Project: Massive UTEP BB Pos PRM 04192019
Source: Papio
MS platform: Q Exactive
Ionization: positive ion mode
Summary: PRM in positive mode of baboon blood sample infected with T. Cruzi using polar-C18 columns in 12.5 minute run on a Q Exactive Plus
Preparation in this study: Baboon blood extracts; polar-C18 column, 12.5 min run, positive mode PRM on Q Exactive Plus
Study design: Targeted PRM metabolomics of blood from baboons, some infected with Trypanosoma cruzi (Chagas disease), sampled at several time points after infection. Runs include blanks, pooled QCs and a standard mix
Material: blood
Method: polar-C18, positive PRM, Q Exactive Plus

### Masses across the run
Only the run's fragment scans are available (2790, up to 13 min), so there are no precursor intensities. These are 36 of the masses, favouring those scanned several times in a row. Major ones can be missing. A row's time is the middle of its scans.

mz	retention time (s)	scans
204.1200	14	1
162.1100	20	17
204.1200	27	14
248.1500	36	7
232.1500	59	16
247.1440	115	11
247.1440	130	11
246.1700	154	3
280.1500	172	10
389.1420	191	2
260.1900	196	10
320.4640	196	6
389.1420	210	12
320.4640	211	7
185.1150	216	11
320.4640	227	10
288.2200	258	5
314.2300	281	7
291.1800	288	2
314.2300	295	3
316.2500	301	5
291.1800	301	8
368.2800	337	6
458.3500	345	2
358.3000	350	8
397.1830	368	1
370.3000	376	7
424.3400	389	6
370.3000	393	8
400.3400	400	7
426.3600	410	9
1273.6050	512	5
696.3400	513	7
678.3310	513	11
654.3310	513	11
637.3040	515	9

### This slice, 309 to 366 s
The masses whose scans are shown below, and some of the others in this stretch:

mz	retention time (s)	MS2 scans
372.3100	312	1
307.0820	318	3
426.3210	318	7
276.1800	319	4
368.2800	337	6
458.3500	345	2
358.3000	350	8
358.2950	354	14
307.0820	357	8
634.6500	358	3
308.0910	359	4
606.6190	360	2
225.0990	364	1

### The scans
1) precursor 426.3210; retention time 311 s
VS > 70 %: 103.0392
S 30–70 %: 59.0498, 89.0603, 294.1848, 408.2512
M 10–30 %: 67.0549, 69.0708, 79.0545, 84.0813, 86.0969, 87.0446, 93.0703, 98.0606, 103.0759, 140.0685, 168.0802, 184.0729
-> Composition C24H44NO5+; not identified further. Estimated probability 0.98. Likely class: Steroids and steroid derivatives. This scan alone may not settle the call.
Annotated peaks: 59.0498 C3H7O+; 67.0549 C5H7+; 69.0708 C5H9+; 79.0545 C6H7+; 87.0446 C4H7O2+; 93.0703 C7H9+; 103.0392 C4H7O3+; 103.0759 C5H11O2+; 168.0802 C12H10N+

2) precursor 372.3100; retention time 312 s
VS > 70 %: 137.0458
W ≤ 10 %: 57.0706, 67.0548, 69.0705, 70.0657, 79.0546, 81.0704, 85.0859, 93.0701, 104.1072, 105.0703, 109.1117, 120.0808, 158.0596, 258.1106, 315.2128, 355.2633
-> Composition C21H42NO4+; not identified further. This scan alone may not settle the call.

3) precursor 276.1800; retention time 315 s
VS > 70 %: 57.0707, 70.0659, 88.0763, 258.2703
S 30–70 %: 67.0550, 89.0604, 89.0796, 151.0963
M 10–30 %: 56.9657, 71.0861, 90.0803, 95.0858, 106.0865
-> Composition C13H26NO5+; not identified further. This scan alone may not settle the call. Estimated probability 0.93.
Annotated peaks: 57.0707 C4H9+; 67.0550 C5H7+; 70.0659 C4H8N+; 71.0861 C5H11+; 88.0763 C4H10NO+ loss of C9H16O4; 89.0604 C4H9O2+ loss of C9H17NO3; 95.0858 C7H11+ loss of C6H15NO5; 106.0865 C4H12NO2+ loss of C9H14O3; 151.0963 C6H15O4+ loss of C7H11NO

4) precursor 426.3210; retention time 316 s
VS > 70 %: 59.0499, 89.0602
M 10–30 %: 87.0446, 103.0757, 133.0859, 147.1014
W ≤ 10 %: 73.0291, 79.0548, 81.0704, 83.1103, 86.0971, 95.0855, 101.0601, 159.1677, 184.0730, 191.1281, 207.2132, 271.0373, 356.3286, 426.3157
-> Tentative composition C24H44NO5+. Estimated probability 0.70.
Annotated peaks: 59.0499 C3H7O+; 73.0291 C3H5O2+; 79.0548 C6H7+; 81.0704 C6H9+; 86.0971 C5H12N+; 87.0446 C4H7O2+; 95.0855 C7H11+; 101.0601 C5H9O2+; 103.0757 C5H11O2+; 147.1014 C7H15O3+; 191.1281 C9H19O4+

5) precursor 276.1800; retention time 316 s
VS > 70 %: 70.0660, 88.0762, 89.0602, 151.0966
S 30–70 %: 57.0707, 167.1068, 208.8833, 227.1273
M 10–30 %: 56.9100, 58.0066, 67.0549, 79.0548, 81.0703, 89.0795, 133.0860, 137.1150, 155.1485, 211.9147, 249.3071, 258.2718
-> Tentative composition C13H26NO5+. Estimated probability 0.53.
Annotated peaks: 57.0707 C4H9+; 67.0549 C5H7+; 79.0548 C6H7+; 81.0703 C6H9+ loss of C7H17NO5; 89.0602 C4H9O2+ loss of C9H17NO3; 133.0860 C6H13O3+ loss of C7H13NO2; 151.0966 C6H15O4+ loss of C7H11NO; 167.1068 C10H15O2+; 227.1273 C12H19O4+

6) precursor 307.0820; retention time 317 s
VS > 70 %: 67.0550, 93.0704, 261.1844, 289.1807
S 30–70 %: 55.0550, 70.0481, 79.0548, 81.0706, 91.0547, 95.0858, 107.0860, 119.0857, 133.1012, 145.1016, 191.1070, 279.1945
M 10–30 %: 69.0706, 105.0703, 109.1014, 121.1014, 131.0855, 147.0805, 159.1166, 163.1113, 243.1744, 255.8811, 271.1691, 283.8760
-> Tentative composition C15H15O7+. The call may need more than this one scan. Estimated probability 0.56.
Annotated peaks: 55.0550 C4H7+; 67.0550 C5H7+; 69.0706 C5H9+; 79.0548 C6H7+; 81.0706 C6H9+; 91.0547 C7H7+; 93.0704 C7H9+; 95.0858 C7H11+; 105.0703 C8H9+; 107.0860 C8H11+ loss of C7H4O7; 119.0857 C9H11+ loss of C6H4O7; 131.0855 C10H11+ loss of C5H4O7; 145.1016 C11H13+ loss of C4H2O7; 147.0805 C10H11O+ loss of C5H4O6; 191.1070 C12H15O2+ loss of C3O5

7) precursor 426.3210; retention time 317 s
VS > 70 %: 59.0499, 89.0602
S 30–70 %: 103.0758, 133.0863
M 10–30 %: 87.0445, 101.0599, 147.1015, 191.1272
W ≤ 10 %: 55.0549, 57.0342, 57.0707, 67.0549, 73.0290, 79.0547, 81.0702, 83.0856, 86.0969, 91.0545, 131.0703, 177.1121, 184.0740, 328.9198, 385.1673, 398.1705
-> Tentative composition C24H44NO5+. Estimated probability 0.70.
Annotated peaks: 57.0342 C3H5O+; 57.0707 C4H9+; 59.0499 C3H7O+; 73.0290 C3H5O2+; 79.0547 C6H7+; 86.0969 C5H12N+; 87.0445 C4H7O2+; 101.0599 C5H9O2+; 103.0758 C5H11O2+; 131.0703 C6H11O3+; 147.1015 C7H15O3+; 191.1272 C9H19O4+

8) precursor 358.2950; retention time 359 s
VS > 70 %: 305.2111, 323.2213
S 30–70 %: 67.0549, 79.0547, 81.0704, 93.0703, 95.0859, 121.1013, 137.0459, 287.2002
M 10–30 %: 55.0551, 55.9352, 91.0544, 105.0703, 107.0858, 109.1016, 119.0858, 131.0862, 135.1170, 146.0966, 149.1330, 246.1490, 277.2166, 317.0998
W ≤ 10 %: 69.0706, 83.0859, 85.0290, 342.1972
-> Composition C20H40NO4+; not identified further. Estimated probability 0.94. Likely class: Fatty Acyls. This scan alone may not settle the call.
Annotated peaks: 55.0551 C4H7+; 67.0549 C5H7+; 69.0706 C5H9+; 79.0547 C6H7+; 81.0704 C6H9+; 83.0859 C6H11+; 85.0290 C4H5O2+; 91.0544 C7H7+; 93.0703 C7H9+; 95.0859 C7H11+; 105.0703 C8H9+; 107.0858 C8H11+; 109.1016 C8H13+; 119.0858 C9H11+; 121.1013 C9H13+; 131.0862 C10H11+; 135.1170 C10H15+; 146.0966 C10H12N+; 149.1330 C11H17+; 277.2166 C18H29O2+

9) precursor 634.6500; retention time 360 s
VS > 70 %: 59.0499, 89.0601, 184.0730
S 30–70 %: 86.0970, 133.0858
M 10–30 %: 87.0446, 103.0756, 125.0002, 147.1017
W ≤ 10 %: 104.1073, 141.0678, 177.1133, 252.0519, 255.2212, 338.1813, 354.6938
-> By mass alone: 104.1073 C5H14NO+, 89.0601 C4H9O2+, 87.0446 C4H7O2+, 86.0970 C5H12N+, 59.0499 C3H7O+.

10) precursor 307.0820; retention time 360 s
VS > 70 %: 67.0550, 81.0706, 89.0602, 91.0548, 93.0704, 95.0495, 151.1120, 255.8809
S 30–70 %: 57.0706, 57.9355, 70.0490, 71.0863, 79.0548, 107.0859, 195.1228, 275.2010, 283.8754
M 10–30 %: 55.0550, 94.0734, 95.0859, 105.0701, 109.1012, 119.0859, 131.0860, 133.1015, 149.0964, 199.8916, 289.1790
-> Formula candidates: C15H15O7+ 0.31; C12H19O7S+ 0.10. By mass alone: 133.1015 C10H13+, 131.0860 C10H11+, 119.0859 C9H11+, 107.0859 C8H11+, 105.0701 C8H9+, 95.0859 C7H11+, 93.0704 C7H9+, 91.0548 C7H7+, 89.0602 C4H9O2+, 81.0706 C6H9+, 79.0548 C6H7+, 71.0863 C5H11+, 67.0550 C5H7+, 57.0706 C4H9+, 55.0550 C4H7+.

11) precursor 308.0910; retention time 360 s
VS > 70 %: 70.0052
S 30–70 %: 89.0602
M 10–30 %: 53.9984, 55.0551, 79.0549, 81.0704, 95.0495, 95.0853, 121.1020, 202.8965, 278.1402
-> Tentative composition C16H15NNaO4+. Another ion of the same compound would help confirm this. Estimated probability 0.61.
Annotated peaks: 53.9984 C2NO+; 55.0551 C4H7+; 79.0549 C6H7+; 81.0704 C6H9+; 95.0495 C6H7O+; 95.0853 C7H11+

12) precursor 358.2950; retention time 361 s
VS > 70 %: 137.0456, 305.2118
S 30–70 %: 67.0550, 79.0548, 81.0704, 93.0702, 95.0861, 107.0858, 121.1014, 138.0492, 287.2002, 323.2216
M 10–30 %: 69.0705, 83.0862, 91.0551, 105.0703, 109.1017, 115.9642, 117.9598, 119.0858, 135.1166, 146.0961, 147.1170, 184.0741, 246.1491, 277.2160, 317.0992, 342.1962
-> Tentative composition C20H40NO4+. This scan alone may not settle the call. Estimated probability 0.80.
Annotated peaks: 67.0550 C5H7+; 69.0705 C5H9+; 79.0548 C6H7+; 81.0704 C6H9+; 83.0862 C6H11+; 91.0551 C7H7+; 93.0702 C7H9+; 95.0861 C7H11+; 105.0703 C8H9+; 107.0858 C8H11+; 109.1017 C8H13+; 119.0858 C9H11+; 121.1014 C9H13+; 135.1166 C10H15+; 146.0961 C10H12N+; 147.1170 C11H15+; 277.2160 C18H29O2+

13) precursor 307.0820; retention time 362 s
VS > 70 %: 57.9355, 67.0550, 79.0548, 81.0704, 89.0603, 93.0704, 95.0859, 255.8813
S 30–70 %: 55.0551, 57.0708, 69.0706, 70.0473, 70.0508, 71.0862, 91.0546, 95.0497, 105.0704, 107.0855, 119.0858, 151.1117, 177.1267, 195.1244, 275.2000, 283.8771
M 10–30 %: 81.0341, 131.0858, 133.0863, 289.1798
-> Tentative composition C15H15O7+. The call may need more than this one scan. Estimated probability 0.58.
Annotated peaks: 55.0551 C4H7+; 57.0708 C4H9+; 67.0550 C5H7+; 69.0706 C5H9+; 79.0548 C6H7+; 81.0341 C5H5O+; 81.0704 C6H9+; 89.0603 C4H9O2+; 91.0546 C7H7+; 93.0704 C7H9+; 95.0497 C6H7O+; 95.0859 C7H11+; 105.0704 C8H9+; 107.0855 C8H11+ loss of C7H4O7; 119.0858 C9H11+ loss of C6H4O7; 131.0858 C10H11+ loss of C5H4O7

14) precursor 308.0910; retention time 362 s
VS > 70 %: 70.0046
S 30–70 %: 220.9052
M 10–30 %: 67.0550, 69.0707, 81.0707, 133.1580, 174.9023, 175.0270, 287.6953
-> Tentative composition C16H15NNaO4+. Another ion of the same compound would help confirm this. Estimated probability 0.54.
Annotated peaks: 67.0550 C5H7+; 69.0707 C5H9+; 81.0707 C6H9+

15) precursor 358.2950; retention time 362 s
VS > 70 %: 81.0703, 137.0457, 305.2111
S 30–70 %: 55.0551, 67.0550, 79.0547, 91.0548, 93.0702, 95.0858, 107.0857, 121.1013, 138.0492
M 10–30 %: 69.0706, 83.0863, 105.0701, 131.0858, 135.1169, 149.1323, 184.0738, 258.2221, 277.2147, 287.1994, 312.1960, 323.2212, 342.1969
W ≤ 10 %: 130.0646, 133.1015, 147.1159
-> Tentative composition C20H40NO4+. Estimated probability 0.65.
Annotated peaks: 55.0551 C4H7+; 67.0550 C5H7+; 69.0706 C5H9+; 79.0547 C6H7+; 81.0703 C6H9+; 83.0863 C6H11+; 91.0548 C7H7+; 93.0702 C7H9+; 95.0858 C7H11+; 105.0701 C8H9+; 107.0857 C8H11+; 121.1013 C9H13+; 131.0858 C10H11+; 133.1015 C10H13+; 135.1169 C10H15+; 147.1159 C11H15+; 149.1323 C11H17+; 258.2221 C18H28N+; 277.2147 C18H29O2+

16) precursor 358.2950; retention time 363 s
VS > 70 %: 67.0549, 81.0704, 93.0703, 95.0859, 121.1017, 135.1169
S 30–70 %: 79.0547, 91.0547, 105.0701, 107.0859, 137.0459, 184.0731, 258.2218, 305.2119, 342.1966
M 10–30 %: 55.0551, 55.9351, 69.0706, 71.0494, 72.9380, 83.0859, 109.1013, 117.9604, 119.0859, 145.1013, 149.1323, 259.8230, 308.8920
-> Formula candidates: C20H40NO4+ 0.57. If C20H40NO4+: peaks explained: 258.2218 C18H28N+, 149.1323 C11H17+, 145.1013 C11H13+, 135.1169 C10H15+, 121.1017 C9H13+, 119.0859 C9H11+, 109.1013 C8H13+, 107.0859 C8H11+, 105.0701 C8H9+, 95.0859 C7H11+, 93.0703 C7H9+, 91.0547 C7H7+, 83.0859 C6H11+, 81.0704 C6H9+, 79.0547 C6H7+, 71.0494 C4H7O+, 69.0706 C5H9+, 67.0549 C5H7+, 55.0551 C4H7+.

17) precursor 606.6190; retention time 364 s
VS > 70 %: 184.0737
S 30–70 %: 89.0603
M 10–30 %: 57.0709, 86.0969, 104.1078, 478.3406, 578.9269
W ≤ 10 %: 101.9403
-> By mass alone: 104.1078 C5H14NO+, 89.0603 C4H9O2+, 86.0969 C5H12N+, 57.0709 C4H9+.

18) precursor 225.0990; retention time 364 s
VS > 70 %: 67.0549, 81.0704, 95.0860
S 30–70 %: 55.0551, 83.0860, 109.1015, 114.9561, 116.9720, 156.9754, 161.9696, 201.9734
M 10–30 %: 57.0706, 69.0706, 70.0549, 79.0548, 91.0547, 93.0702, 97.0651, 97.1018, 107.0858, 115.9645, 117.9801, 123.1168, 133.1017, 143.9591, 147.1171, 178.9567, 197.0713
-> Reads as inorganic or metal-containing ion. This scan alone may not settle the call. Estimated probability 0.78.

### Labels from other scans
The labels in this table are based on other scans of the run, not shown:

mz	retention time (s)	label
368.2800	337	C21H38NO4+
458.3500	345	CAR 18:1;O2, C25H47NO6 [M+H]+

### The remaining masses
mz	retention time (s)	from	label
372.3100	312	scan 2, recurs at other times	probably C21H42NO4+ (perhaps background, or a peak's tail)
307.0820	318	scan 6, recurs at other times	tentatively C15H15O7+ (perhaps background, or a peak's tail)
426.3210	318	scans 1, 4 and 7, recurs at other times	probably C24H44NO5+ (perhaps background, or a peak's tail)
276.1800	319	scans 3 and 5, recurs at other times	probably C13H26NO5+ (perhaps background, or a peak's tail)
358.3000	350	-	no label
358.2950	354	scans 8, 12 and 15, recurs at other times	probably C20H40NO4+ (perhaps background, or a peak's tail)
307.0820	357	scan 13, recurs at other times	tentatively C15H15O7+ (perhaps background, or a peak's tail)
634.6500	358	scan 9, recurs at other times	no label (perhaps background, or a peak's tail)
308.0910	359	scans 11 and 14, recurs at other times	tentatively C16H15NNaO4+ (perhaps background, or a peak's tail)
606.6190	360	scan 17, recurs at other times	no label (perhaps background, or a peak's tail)
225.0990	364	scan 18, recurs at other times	probably an inorganic or metal-containing ion (perhaps background, or a peak's tail)